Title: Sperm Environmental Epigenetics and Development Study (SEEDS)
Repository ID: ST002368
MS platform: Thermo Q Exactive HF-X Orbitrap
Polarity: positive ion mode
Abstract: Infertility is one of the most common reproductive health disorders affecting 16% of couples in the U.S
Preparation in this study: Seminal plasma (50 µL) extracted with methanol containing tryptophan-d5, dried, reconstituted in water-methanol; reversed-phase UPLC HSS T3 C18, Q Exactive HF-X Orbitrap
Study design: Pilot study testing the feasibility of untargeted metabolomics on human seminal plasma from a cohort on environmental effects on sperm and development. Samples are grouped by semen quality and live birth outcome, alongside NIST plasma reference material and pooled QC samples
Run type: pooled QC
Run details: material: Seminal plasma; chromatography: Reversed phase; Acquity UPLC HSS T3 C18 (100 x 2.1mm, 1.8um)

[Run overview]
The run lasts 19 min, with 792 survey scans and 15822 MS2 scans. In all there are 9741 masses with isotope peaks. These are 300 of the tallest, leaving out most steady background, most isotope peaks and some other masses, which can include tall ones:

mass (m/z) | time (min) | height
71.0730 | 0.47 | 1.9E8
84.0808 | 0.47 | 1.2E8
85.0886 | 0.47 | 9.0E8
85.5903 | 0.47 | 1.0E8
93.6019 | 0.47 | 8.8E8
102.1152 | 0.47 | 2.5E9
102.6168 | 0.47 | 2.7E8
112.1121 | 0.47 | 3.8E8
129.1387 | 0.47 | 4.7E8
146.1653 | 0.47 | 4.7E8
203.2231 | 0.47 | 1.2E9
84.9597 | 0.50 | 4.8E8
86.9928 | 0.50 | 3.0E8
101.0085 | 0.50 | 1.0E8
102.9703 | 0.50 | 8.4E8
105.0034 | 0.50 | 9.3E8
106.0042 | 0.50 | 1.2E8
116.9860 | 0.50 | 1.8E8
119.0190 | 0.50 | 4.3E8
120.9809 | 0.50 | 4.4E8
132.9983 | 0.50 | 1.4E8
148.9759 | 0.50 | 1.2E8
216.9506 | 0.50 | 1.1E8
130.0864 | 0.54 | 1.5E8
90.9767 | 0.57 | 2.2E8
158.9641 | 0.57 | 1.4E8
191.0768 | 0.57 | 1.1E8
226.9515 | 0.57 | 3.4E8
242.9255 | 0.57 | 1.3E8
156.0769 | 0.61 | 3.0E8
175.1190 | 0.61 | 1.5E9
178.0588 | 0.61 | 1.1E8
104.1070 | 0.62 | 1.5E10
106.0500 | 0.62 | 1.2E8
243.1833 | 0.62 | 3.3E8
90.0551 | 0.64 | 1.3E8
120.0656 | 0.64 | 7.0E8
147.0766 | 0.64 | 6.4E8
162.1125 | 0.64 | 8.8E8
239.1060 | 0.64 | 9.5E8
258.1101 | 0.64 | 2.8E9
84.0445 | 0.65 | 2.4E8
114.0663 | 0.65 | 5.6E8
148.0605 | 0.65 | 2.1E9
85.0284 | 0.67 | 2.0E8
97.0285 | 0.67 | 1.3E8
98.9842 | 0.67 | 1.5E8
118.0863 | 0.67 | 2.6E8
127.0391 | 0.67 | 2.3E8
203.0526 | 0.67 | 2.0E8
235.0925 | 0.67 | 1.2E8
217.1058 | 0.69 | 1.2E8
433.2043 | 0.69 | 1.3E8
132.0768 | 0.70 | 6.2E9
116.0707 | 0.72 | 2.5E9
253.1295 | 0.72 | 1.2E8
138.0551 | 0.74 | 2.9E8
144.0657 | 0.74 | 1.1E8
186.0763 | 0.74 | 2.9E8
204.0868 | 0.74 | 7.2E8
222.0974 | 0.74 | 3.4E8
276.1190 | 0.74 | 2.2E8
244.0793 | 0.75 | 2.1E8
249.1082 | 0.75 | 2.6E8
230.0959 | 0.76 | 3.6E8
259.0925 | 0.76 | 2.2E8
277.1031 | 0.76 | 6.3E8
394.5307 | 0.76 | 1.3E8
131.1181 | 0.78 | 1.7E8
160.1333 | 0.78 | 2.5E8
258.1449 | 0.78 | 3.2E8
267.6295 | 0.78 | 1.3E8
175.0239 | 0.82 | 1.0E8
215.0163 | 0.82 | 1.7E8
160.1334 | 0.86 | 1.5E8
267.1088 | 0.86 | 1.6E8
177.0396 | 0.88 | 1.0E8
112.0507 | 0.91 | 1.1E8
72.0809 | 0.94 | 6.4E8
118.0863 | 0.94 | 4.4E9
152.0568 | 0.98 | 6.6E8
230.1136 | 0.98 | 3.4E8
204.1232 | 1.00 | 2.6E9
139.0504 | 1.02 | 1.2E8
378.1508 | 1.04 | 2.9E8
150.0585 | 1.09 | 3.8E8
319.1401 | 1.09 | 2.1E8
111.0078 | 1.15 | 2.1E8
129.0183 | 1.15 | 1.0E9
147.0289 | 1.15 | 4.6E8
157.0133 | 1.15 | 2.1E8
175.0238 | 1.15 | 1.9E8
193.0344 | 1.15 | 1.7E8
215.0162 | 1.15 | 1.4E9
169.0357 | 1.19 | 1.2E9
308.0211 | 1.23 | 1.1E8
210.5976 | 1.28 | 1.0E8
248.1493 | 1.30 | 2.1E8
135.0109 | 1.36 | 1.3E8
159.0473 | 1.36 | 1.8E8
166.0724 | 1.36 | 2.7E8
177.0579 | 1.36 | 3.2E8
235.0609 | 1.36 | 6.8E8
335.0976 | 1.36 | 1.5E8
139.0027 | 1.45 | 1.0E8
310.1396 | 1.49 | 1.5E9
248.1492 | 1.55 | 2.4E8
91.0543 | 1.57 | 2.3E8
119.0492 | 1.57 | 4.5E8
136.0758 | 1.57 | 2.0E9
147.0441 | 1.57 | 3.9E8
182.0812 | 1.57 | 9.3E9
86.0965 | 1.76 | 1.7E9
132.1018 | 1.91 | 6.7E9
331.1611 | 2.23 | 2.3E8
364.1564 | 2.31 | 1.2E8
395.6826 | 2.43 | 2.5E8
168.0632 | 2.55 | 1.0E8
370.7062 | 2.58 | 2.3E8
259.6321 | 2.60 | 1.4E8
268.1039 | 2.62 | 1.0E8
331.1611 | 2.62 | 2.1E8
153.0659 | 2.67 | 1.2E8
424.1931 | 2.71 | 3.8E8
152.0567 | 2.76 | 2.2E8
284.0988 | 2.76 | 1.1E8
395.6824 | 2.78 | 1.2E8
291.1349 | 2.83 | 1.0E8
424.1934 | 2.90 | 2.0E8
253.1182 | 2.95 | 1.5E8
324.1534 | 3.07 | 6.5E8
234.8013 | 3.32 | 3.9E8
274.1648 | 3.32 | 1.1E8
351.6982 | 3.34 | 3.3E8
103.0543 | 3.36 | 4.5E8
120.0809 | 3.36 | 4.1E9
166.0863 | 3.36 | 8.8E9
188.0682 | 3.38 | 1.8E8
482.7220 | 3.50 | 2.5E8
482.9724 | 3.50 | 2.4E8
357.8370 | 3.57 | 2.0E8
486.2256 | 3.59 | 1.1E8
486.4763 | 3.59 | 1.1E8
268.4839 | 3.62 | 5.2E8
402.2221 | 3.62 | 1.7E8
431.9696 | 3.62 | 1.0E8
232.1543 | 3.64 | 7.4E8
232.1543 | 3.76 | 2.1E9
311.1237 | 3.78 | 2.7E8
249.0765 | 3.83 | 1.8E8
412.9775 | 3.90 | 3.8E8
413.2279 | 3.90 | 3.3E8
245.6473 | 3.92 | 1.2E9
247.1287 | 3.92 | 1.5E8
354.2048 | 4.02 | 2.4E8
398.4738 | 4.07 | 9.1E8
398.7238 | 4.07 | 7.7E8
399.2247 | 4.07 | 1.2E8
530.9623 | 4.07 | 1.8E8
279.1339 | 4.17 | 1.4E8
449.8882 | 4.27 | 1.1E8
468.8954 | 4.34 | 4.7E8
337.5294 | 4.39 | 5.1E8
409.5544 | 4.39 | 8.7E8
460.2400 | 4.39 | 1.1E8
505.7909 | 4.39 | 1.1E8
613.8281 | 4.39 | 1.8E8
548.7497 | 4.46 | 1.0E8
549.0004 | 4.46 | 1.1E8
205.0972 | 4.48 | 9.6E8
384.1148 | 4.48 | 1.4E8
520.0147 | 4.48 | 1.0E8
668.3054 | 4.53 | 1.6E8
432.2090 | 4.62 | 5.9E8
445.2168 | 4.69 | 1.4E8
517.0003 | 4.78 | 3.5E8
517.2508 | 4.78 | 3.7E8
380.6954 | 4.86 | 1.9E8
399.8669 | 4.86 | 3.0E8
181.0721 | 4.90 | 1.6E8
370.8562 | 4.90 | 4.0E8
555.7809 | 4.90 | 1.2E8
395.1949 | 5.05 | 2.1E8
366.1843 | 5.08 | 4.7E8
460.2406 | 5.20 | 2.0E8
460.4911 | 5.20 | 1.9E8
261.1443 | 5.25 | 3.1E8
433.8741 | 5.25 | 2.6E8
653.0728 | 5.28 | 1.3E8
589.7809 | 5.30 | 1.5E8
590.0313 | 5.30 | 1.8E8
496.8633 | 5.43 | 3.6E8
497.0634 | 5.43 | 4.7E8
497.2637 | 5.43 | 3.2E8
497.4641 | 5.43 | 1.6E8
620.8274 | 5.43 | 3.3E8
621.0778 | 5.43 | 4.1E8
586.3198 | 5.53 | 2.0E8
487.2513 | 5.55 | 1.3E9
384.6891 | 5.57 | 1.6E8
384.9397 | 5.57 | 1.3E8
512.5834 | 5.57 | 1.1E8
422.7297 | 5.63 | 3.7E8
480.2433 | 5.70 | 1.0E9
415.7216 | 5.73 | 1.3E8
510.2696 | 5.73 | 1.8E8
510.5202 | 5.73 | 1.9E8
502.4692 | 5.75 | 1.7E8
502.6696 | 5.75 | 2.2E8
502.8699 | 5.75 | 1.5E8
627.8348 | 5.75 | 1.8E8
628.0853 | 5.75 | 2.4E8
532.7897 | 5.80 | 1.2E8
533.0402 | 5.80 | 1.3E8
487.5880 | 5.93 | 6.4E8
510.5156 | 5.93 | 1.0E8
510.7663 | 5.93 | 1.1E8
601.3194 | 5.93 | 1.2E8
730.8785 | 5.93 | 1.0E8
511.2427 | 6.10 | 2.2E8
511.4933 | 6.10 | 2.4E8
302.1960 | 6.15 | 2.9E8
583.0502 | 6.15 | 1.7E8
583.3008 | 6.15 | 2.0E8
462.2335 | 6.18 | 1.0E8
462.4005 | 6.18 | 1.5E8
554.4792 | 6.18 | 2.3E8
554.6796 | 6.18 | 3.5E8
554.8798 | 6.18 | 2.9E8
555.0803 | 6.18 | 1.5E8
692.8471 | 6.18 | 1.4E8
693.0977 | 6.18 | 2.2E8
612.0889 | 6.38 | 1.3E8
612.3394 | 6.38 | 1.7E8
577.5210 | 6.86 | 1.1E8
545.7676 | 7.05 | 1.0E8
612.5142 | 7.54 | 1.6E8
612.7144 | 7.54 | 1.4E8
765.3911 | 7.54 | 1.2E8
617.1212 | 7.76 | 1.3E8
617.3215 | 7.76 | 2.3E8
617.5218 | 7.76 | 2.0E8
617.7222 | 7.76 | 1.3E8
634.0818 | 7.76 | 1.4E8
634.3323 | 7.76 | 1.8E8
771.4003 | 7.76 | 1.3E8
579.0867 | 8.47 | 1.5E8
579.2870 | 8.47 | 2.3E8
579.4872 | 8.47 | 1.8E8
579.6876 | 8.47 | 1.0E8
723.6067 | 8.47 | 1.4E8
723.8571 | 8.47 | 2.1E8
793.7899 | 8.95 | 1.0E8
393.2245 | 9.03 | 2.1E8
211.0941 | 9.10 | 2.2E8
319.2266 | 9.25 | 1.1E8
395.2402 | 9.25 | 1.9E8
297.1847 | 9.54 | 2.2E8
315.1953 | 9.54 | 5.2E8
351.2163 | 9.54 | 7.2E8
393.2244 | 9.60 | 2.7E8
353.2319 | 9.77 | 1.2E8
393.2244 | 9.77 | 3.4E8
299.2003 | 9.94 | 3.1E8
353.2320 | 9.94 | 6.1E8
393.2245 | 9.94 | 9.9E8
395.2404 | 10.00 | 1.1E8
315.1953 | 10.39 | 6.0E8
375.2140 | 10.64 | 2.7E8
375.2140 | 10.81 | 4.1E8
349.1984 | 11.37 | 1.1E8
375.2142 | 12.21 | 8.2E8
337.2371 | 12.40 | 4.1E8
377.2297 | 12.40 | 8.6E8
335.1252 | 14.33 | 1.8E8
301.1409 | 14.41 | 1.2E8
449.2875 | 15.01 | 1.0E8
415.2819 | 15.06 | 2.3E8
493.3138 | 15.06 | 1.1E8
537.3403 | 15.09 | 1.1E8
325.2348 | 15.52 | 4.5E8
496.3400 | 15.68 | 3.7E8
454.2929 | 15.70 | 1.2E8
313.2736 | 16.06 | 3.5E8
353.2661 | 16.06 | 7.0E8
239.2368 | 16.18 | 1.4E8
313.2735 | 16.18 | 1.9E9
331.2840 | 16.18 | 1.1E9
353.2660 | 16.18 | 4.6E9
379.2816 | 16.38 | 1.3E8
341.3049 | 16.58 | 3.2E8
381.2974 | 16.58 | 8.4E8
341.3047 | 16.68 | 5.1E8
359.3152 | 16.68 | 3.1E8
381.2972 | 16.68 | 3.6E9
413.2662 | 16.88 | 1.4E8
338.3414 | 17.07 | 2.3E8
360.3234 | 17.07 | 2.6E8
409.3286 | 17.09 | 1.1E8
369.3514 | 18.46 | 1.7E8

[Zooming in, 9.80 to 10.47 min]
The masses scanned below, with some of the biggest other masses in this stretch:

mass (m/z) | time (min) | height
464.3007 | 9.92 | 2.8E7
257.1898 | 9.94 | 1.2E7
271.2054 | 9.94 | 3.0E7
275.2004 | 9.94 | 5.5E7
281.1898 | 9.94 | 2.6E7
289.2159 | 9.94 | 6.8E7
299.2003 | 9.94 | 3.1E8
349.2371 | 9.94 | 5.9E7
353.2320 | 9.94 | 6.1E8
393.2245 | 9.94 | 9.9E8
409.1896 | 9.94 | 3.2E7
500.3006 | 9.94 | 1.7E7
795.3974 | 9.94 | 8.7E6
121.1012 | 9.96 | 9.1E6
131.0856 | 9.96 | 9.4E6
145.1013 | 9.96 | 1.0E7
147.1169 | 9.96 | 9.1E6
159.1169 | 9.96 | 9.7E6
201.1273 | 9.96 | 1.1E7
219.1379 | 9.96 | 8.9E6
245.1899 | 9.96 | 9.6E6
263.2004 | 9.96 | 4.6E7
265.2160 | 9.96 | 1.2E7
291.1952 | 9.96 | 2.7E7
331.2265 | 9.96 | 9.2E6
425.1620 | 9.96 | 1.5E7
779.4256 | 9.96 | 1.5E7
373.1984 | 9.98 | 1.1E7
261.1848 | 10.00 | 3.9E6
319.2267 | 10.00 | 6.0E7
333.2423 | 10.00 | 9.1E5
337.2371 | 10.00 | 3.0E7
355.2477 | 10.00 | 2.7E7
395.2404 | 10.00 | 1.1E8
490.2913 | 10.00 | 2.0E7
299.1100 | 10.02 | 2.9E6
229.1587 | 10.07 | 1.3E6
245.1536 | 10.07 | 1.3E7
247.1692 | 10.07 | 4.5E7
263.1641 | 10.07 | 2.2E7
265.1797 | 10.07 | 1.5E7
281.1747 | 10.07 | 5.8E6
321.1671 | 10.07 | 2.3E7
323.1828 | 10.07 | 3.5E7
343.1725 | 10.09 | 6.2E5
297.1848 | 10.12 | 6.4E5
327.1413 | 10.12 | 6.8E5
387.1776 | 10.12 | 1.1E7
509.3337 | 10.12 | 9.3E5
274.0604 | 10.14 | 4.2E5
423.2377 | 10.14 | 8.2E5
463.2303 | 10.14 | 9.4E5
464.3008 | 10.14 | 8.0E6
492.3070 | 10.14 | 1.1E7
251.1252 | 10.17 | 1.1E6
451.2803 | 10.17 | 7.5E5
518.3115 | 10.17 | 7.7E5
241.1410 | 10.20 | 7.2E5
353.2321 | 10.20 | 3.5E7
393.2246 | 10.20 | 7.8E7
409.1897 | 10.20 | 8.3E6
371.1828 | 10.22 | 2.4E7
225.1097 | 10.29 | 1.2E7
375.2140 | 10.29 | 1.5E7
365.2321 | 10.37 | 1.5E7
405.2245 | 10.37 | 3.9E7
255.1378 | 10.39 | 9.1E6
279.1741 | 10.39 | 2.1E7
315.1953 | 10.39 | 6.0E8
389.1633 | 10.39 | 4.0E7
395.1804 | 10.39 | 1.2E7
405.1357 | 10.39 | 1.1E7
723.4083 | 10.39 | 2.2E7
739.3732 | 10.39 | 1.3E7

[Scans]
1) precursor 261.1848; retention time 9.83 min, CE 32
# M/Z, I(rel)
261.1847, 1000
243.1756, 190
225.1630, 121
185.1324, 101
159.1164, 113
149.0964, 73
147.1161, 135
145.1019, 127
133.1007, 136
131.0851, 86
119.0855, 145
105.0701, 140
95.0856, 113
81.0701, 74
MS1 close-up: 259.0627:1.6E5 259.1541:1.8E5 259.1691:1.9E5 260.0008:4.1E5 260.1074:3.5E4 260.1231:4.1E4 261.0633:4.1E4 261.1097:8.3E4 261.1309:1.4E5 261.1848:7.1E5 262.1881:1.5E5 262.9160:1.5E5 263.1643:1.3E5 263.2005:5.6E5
Composition C17H25O2+; not identified further.
Peaks:
261.1847: precursor
225.1630: C17H21+
185.1324: C14H17+
159.1164: C12H15+
149.0964: C10H13O+
147.1161: C11H15+
145.1019: C11H13+
133.1007: C10H13+
131.0851: C10H11+
119.0855: C9H11+
105.0701: C8H9+
95.0856: C7H11+
81.0701: C6H9+

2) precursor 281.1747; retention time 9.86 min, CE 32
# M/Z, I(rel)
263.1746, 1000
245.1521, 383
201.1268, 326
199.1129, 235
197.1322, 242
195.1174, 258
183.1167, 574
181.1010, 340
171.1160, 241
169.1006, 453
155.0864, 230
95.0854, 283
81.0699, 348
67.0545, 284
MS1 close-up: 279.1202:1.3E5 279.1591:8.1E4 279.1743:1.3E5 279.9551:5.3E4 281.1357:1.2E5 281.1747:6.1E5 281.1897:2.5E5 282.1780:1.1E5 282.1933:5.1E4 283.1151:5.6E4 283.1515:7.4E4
Composition C16H25O4+; not identified further.
Peaks:
201.1268: C14H17O+
199.1129: C14H15O+
197.1322: C15H17+
195.1174: C15H15+
183.1167: C14H15+
181.1010: C14H13+
171.1160: C13H15+
169.1006: C13H13+
95.0854: C7H11+
81.0699: C6H9+
67.0545: C5H7+

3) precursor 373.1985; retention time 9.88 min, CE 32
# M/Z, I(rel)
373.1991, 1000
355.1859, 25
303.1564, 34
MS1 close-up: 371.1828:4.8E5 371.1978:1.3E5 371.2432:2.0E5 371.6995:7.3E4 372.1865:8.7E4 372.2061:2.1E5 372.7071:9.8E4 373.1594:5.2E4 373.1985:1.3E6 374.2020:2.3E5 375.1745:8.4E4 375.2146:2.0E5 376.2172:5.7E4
Ion C20H30NaO5+, likely [M+Na]+ of C20H30O5; structure open. Class: Prenol lipids.
Ranked candidates for C20H30O5 [M+Na]+:
18% C=CC1(C)CC(=O)C2(O)C(C)(O1)C(O)C=C1C(C)(C)CCC(O)C12C
11% CC(C)=CCC(O)C1(O)C(O)=C(C(=O)C(C)C)C(=O)C1CC=C(C)C
3% C=CC1(C)CC(=O)C2(O)C(C)(CC(=O)C3C(C)(C)CCC(O)C32C)O1 (in silico)
68% something else
Peaks:
373.1991: precursor
303.1564: C16H24NaO4+

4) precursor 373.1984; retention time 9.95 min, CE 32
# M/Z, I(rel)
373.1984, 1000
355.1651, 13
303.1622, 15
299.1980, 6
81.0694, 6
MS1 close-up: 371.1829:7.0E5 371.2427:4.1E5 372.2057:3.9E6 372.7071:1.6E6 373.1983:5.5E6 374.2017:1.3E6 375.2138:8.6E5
Ion formula probably C20H30NaO5+.

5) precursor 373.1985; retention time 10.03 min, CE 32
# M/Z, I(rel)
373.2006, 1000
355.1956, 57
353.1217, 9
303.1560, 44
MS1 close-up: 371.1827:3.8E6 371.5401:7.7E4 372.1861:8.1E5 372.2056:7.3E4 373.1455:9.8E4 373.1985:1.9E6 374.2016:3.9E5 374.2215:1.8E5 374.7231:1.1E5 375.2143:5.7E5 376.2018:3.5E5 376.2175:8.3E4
Composition C20H30NaO5+; not identified further.

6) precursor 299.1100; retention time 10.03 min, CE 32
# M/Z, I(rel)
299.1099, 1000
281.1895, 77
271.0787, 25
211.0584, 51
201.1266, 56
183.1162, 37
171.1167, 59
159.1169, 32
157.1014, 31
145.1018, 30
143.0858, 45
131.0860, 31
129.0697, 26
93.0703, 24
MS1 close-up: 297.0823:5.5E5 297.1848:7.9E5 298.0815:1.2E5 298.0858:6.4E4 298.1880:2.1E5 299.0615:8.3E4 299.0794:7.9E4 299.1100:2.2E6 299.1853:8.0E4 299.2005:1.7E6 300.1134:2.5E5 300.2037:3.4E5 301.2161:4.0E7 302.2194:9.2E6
Ion formula probably C12H20NaO7+.
Peaks:
299.1099: precursor
271.0787: C10H16NaO7+
211.0584: C8H12NaO5+
157.1014: C12H13+
145.1018: C11H13+
143.0858: C11H11+
131.0860: C10H11+
129.0697: C10H9+
93.0703: C7H9+

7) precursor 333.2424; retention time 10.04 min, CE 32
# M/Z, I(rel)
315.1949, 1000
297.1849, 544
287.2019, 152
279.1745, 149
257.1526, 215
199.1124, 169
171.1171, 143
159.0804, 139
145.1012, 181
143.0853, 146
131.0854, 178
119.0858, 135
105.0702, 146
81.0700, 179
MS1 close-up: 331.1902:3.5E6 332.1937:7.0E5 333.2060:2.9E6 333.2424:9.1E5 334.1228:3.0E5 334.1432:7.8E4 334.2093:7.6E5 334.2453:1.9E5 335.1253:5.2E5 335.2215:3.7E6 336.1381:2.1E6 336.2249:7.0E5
Ion formula probably C21H33O3+. The spectrum may be mixed.
Peaks:
287.2019: C19H27O2+
171.1171: C13H15+
159.0804: C11H11O+
145.1012: C11H13+
143.0853: C11H11+
131.0854: C10H11+
119.0858: C9H11+
105.0702: C8H9+
81.0700: C6H9+

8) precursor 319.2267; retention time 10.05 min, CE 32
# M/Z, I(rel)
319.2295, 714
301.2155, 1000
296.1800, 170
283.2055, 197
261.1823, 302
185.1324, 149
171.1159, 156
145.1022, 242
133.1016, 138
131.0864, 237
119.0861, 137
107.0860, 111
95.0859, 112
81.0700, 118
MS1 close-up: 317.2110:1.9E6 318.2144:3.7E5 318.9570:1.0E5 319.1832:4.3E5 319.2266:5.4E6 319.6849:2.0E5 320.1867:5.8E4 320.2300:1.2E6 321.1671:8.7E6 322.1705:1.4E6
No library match. No confident formula. Losses from the precursor: H2O to 301.2155, 2 H2O to 283.2055. Fragments with one fitting formula: 133.1016 C10H13+, 119.0861 C9H11+, 107.0860 C8H11+, 95.0859 C7H11+, 81.0700 C6H9+.

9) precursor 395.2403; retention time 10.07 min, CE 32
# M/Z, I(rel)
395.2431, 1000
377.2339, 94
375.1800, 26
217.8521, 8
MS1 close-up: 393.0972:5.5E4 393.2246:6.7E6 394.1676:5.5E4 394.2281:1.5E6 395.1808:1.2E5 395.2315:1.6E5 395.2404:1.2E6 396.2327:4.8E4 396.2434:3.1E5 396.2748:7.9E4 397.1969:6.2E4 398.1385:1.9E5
Composition C20H36NaO6+; not identified further. This scan alone may not settle the call.

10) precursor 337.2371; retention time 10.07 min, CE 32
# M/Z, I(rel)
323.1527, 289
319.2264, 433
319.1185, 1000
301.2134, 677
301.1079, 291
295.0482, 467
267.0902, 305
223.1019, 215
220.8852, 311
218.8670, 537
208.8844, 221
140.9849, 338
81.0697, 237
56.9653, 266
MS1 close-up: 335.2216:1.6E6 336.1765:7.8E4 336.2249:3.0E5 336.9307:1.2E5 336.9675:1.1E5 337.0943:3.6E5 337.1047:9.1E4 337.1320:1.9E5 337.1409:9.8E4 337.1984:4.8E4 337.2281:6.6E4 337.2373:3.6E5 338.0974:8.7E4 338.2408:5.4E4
Ion C20H33O4+, likely [M+H]+ of C20H32O4; structure open. Much of the strong signal is not assigned to this ion. The spectrum may be mixed.

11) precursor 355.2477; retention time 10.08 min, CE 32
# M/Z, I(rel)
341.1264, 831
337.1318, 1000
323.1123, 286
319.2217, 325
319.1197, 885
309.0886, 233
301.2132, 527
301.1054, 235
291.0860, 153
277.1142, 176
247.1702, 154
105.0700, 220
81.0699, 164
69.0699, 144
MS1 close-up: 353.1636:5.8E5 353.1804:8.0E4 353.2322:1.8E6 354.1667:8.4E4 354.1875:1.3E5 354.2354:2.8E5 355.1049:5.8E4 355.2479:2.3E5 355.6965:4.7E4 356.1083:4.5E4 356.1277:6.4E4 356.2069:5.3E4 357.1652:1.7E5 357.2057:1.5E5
Composition C20H35O5+; not identified further. This scan alone may not settle the call. Much of the strong signal is not assigned to this ion.

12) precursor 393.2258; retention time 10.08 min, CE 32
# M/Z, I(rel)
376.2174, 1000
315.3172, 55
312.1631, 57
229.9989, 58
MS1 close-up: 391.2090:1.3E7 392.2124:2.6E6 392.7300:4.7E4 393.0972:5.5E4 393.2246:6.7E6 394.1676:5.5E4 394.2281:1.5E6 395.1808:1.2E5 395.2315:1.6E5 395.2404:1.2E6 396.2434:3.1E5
Composition C20H34NaO6+; not identified further. This scan alone may not settle the call. Much of the strong signal is not assigned to this ion.

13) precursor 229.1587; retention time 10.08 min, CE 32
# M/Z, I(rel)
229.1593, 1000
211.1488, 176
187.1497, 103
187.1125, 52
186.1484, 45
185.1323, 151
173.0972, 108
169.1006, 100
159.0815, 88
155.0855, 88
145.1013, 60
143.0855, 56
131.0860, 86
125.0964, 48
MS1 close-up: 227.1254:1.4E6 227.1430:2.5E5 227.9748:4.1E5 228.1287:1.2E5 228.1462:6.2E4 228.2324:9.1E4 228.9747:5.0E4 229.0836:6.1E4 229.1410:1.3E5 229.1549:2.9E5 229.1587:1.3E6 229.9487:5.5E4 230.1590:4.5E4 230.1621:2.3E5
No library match. No confident formula. Losses from the precursor: H2O to 211.1488, C3H6 to 187.1125, C4H8 to 173.0972. Fragments with one fitting formula: 155.0855 C12H11+, 145.1013 C11H13+, 143.0855 C11H11+, 131.0860 C10H11+, 125.0964 C8H13O+.

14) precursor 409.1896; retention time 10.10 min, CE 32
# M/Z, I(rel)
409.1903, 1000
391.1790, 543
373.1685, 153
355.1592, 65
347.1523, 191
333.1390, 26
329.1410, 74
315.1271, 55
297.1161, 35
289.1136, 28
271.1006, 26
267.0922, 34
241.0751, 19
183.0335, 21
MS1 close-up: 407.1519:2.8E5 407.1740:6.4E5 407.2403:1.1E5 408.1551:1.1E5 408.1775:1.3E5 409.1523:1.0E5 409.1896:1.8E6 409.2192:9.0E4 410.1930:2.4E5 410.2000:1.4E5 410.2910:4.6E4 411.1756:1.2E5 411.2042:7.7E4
Reads as metal adduct ion.

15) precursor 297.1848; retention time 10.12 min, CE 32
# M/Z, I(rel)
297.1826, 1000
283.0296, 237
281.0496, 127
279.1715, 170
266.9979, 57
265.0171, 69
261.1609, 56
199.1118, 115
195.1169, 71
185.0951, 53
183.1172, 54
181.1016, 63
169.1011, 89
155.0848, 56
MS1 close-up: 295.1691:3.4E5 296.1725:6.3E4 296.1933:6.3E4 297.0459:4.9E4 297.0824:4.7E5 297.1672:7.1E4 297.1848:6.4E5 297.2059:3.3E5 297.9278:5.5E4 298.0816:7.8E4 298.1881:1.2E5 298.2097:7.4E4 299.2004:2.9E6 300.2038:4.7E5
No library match. No confident formula. Fragments with one fitting formula: 169.1011 C13H13+. The spectrum may be mixed.

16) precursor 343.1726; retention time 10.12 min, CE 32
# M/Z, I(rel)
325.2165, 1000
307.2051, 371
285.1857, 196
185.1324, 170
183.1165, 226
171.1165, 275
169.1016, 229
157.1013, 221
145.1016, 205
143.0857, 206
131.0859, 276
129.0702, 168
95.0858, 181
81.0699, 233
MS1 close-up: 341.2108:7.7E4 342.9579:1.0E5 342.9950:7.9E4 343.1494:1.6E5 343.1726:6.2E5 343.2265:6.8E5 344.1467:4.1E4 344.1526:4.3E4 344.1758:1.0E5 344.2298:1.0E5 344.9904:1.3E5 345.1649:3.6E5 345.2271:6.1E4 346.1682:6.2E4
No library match. No confident formula. Fragments with one fitting formula: 171.1165 C13H15+, 169.1016 C13H13+, 157.1013 C12H13+, 145.1016 C11H13+, 143.0857 C11H11+, 131.0859 C10H11+, 129.0702 C10H9+, 95.0858 C7H11+, 81.0699 C6H9+. The spectrum may be mixed.

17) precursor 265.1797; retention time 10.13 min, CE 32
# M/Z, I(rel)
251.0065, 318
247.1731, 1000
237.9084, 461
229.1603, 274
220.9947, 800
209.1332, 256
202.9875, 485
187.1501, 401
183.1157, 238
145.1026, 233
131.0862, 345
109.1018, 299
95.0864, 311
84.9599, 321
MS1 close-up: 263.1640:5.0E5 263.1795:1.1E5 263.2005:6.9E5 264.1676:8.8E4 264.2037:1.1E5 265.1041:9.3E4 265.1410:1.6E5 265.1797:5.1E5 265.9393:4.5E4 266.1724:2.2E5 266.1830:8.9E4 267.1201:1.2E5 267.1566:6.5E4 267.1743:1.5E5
Ion formula probably C16H25O3+.

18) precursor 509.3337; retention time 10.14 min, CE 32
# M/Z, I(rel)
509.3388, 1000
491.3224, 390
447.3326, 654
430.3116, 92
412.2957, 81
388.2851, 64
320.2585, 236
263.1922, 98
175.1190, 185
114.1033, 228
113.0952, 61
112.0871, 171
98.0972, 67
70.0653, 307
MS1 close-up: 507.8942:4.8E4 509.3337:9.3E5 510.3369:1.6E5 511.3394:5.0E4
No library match. Tentative formulas, best first: C26H45N4O6+, score 0.42. Losses from the precursor: H2O to 491.3224. Fragments with one fitting formula: 112.0871 C5H10N3+, 70.0653 C4H8N+. Possible markers: 70.0653 (proline immonium).

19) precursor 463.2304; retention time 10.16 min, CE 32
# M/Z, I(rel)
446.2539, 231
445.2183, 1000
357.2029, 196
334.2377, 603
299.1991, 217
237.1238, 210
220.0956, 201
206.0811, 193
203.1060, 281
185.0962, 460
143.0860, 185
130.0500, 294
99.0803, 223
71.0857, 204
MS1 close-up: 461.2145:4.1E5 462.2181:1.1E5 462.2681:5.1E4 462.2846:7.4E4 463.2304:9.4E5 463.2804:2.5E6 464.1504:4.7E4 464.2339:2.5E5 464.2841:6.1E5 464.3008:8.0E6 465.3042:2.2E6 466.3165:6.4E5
Ion C23H36NaO8+, likely [M+Na]+ of C23H36O8; structure open. The spectrum may be mixed.

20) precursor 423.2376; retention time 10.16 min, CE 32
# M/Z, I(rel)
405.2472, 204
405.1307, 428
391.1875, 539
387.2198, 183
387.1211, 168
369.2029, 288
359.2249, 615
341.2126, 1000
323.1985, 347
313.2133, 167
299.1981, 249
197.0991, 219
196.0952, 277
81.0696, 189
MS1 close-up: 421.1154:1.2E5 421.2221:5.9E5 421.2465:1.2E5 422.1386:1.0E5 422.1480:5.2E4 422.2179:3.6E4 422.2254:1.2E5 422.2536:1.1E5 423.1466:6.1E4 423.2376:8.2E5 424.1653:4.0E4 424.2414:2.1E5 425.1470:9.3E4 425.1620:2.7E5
Ion formula probably C23H35O7+. This scan alone may not settle the call.

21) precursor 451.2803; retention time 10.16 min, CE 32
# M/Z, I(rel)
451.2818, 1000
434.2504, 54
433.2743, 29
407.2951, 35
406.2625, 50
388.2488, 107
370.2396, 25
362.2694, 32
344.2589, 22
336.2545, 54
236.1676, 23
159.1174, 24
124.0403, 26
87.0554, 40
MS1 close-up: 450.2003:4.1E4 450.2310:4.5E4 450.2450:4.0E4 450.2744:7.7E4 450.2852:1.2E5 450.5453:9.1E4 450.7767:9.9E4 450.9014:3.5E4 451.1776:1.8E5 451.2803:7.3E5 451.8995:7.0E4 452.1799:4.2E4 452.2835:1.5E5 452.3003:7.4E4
Ion C24H39N2O6+, likely [M+H]+ of C24H38N2O6; structure open.
Ranked candidates for C24H38N2O6 [M+H]+:
14% CCCCCC(=O)C=CC1CCC(=O)C1CCCCCCC(=O)NC(CC(N)=O)C(=O)O (in silico)
86% something else
Peaks:
451.2818: precursor
388.2488: C23H34NO4+
362.2694: C22H36NO3+
344.2589: C22H34NO2+
336.2545: C20H34NO3+
159.1174: C12H15+
124.0403: C6H6NO2+
87.0554: C3H7N2O+

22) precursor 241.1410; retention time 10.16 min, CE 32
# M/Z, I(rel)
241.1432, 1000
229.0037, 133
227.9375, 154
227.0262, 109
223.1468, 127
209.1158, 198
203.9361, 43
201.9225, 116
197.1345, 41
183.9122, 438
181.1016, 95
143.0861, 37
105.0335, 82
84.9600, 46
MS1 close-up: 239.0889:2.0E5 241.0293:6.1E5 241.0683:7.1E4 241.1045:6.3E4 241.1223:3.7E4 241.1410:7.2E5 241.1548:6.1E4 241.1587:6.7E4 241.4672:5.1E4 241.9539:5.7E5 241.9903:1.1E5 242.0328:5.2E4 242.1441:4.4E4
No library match. No confident formula. Losses from the precursor: CH4O to 209.1158. The spectrum may be mixed.

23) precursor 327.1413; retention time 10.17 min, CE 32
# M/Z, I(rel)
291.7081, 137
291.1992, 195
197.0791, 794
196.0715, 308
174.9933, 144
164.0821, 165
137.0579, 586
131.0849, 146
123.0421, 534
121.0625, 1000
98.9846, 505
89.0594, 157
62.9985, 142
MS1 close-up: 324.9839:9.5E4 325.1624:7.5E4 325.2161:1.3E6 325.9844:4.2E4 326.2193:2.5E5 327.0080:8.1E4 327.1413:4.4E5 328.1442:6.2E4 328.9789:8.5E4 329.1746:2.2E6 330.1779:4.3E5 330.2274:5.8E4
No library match. Tentative formulas, best first: C14H24NaO7+, score 0.78. Top candidate: [M+Na]+ of C14H24O7. If C14H24NaO7+: peaks explained: 197.0791 C8H14NaO4+, 137.0579 C6H10NaO2+, 131.0849 C10H11+, 123.0421 C5H8NaO2+, 121.0625 C6H10NaO+, 89.0594 C4H9O2+.

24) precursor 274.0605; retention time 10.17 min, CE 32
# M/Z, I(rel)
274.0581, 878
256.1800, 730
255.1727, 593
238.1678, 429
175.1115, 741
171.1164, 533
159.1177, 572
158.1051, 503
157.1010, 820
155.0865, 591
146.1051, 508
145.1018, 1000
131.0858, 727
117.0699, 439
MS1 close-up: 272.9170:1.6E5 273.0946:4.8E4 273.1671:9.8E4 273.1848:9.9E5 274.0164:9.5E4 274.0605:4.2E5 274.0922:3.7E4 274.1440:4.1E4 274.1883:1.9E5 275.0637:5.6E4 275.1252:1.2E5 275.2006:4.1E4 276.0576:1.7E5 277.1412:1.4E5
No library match. No confident formula.

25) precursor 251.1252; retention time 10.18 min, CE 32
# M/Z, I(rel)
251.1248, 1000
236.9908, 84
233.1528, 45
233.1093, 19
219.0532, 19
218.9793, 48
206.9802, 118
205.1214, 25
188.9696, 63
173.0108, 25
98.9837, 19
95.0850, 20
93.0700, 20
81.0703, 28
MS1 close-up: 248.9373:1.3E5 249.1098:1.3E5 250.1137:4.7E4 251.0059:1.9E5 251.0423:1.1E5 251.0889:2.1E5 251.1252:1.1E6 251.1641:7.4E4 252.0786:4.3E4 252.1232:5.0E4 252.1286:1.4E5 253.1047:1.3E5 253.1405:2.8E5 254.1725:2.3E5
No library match. No confident formula. Fragments with one fitting formula: 95.0850 C7H11+, 93.0700 C7H9+, 81.0703 C6H9+.

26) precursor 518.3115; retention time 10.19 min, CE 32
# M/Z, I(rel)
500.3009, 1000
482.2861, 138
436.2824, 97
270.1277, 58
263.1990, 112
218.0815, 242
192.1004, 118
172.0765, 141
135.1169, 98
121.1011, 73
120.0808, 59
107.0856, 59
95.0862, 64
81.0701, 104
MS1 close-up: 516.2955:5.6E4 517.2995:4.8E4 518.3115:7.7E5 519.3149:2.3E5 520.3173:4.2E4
Ion C29H44NO7+, likely [M+H]+ of C29H43NO7; structure open.
Peaks:
500.3009: C29H42NO6+
270.1277: C20H16N+
218.0815: C12H12NO3+
172.0765: C11H10NO+
135.1169: C10H15+
121.1011: C9H13+
120.0808: C8H10N+
107.0856: C8H11+
95.0862: C7H11+
81.0701: C6H9+

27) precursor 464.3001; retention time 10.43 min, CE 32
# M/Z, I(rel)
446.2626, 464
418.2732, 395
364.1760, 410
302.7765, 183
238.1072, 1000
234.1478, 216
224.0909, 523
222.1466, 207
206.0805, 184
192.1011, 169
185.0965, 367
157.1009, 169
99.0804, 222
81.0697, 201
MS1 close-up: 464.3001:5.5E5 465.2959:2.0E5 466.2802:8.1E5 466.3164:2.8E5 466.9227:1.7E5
Ion formula probably C26H42NO6+.
Peaks:
418.2732: C25H38O5+•
364.1760: C19H26NO6+
238.1072: C12H16NO4+
206.0805: C11H12NO3+
192.1011: C11H14NO2+
185.0965: C13H13O+
157.1009: C12H13+
99.0804: C6H11O+
81.0697: C6H9+

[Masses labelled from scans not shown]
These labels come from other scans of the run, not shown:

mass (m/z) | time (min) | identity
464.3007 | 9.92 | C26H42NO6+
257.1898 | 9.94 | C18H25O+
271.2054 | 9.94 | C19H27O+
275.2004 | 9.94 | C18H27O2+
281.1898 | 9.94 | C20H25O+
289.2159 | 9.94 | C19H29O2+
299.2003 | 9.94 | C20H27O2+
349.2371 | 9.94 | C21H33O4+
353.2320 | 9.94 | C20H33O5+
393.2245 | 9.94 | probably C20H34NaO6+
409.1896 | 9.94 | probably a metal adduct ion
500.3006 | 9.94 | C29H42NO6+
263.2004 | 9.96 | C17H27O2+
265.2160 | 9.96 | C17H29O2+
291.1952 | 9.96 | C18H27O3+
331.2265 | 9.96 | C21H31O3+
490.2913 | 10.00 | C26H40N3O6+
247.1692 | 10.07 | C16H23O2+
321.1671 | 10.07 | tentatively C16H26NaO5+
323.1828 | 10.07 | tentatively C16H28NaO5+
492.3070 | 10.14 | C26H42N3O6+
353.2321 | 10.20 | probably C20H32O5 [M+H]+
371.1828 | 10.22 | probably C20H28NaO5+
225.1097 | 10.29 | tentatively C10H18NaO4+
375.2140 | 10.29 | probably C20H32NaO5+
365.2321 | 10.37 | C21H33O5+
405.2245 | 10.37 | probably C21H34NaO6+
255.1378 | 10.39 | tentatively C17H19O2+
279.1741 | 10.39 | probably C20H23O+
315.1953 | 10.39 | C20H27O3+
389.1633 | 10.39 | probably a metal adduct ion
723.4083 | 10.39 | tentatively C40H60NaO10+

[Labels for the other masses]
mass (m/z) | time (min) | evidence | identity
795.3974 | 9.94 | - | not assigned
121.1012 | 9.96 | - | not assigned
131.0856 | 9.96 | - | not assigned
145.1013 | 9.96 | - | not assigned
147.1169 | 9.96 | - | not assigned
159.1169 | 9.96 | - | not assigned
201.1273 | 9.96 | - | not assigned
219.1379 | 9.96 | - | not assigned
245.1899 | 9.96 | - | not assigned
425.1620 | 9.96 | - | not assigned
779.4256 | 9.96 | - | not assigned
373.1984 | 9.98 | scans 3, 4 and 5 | probably C20H30O5 [M+Na]+
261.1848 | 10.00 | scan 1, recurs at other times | C17H25O2+ (perhaps background, or a peak's tail)
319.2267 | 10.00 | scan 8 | not assigned
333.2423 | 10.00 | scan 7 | tentatively C21H33O3+ (the spectrum may be mixed)
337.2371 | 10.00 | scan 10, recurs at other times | probably C20H32O4 [M+H]+ (the spectrum may be mixed) (perhaps background, or a peak's tail)
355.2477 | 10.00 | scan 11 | probably C20H35O5+ (the spectrum may be mixed)
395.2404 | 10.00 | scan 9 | probably C20H36NaO6+
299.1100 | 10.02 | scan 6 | tentatively C12H20NaO7+
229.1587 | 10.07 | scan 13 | not assigned
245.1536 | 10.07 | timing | probably [M+H-2H2O]+ of the molecule that gives 281.1747 (C16H24O4)
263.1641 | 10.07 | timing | probably [M+H-H2O]+ of the molecule that gives 281.1747 (C16H24O4)
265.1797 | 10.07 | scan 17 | tentatively C16H25O3+
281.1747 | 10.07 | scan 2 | C16H25O4+, which with 263.1641 and 245.1536 fits [M+H]+ of C16H24O4
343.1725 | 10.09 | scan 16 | not assigned
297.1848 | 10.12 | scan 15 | not assigned
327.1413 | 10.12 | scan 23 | not assigned
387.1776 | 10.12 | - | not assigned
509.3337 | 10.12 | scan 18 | not assigned
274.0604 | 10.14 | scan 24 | not assigned
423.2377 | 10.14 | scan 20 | tentatively C23H35O7+
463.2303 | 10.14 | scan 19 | probably C23H36O8 [M+Na]+ (the spectrum may be mixed)
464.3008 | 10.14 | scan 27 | tentatively C26H42NO6+
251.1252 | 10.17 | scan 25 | not assigned
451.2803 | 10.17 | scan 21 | probably C24H38N2O6 [M+H]+
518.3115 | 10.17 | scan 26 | probably C29H43NO7 [M+H]+
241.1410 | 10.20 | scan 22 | not assigned
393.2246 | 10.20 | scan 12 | probably C20H34NaO6+ (the spectrum may be mixed)
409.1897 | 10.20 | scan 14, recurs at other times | probably a metal adduct ion (perhaps background, or a peak's tail)
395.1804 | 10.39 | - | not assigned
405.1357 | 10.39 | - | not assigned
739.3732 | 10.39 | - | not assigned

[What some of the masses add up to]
- At 10.07 min, 3 masses probably come from one molecule, C16H24O4: 281.1747 [M+H]+, 263.1641 [M+H-H2O]+ and 245.1536 [M+H-2H2O]+.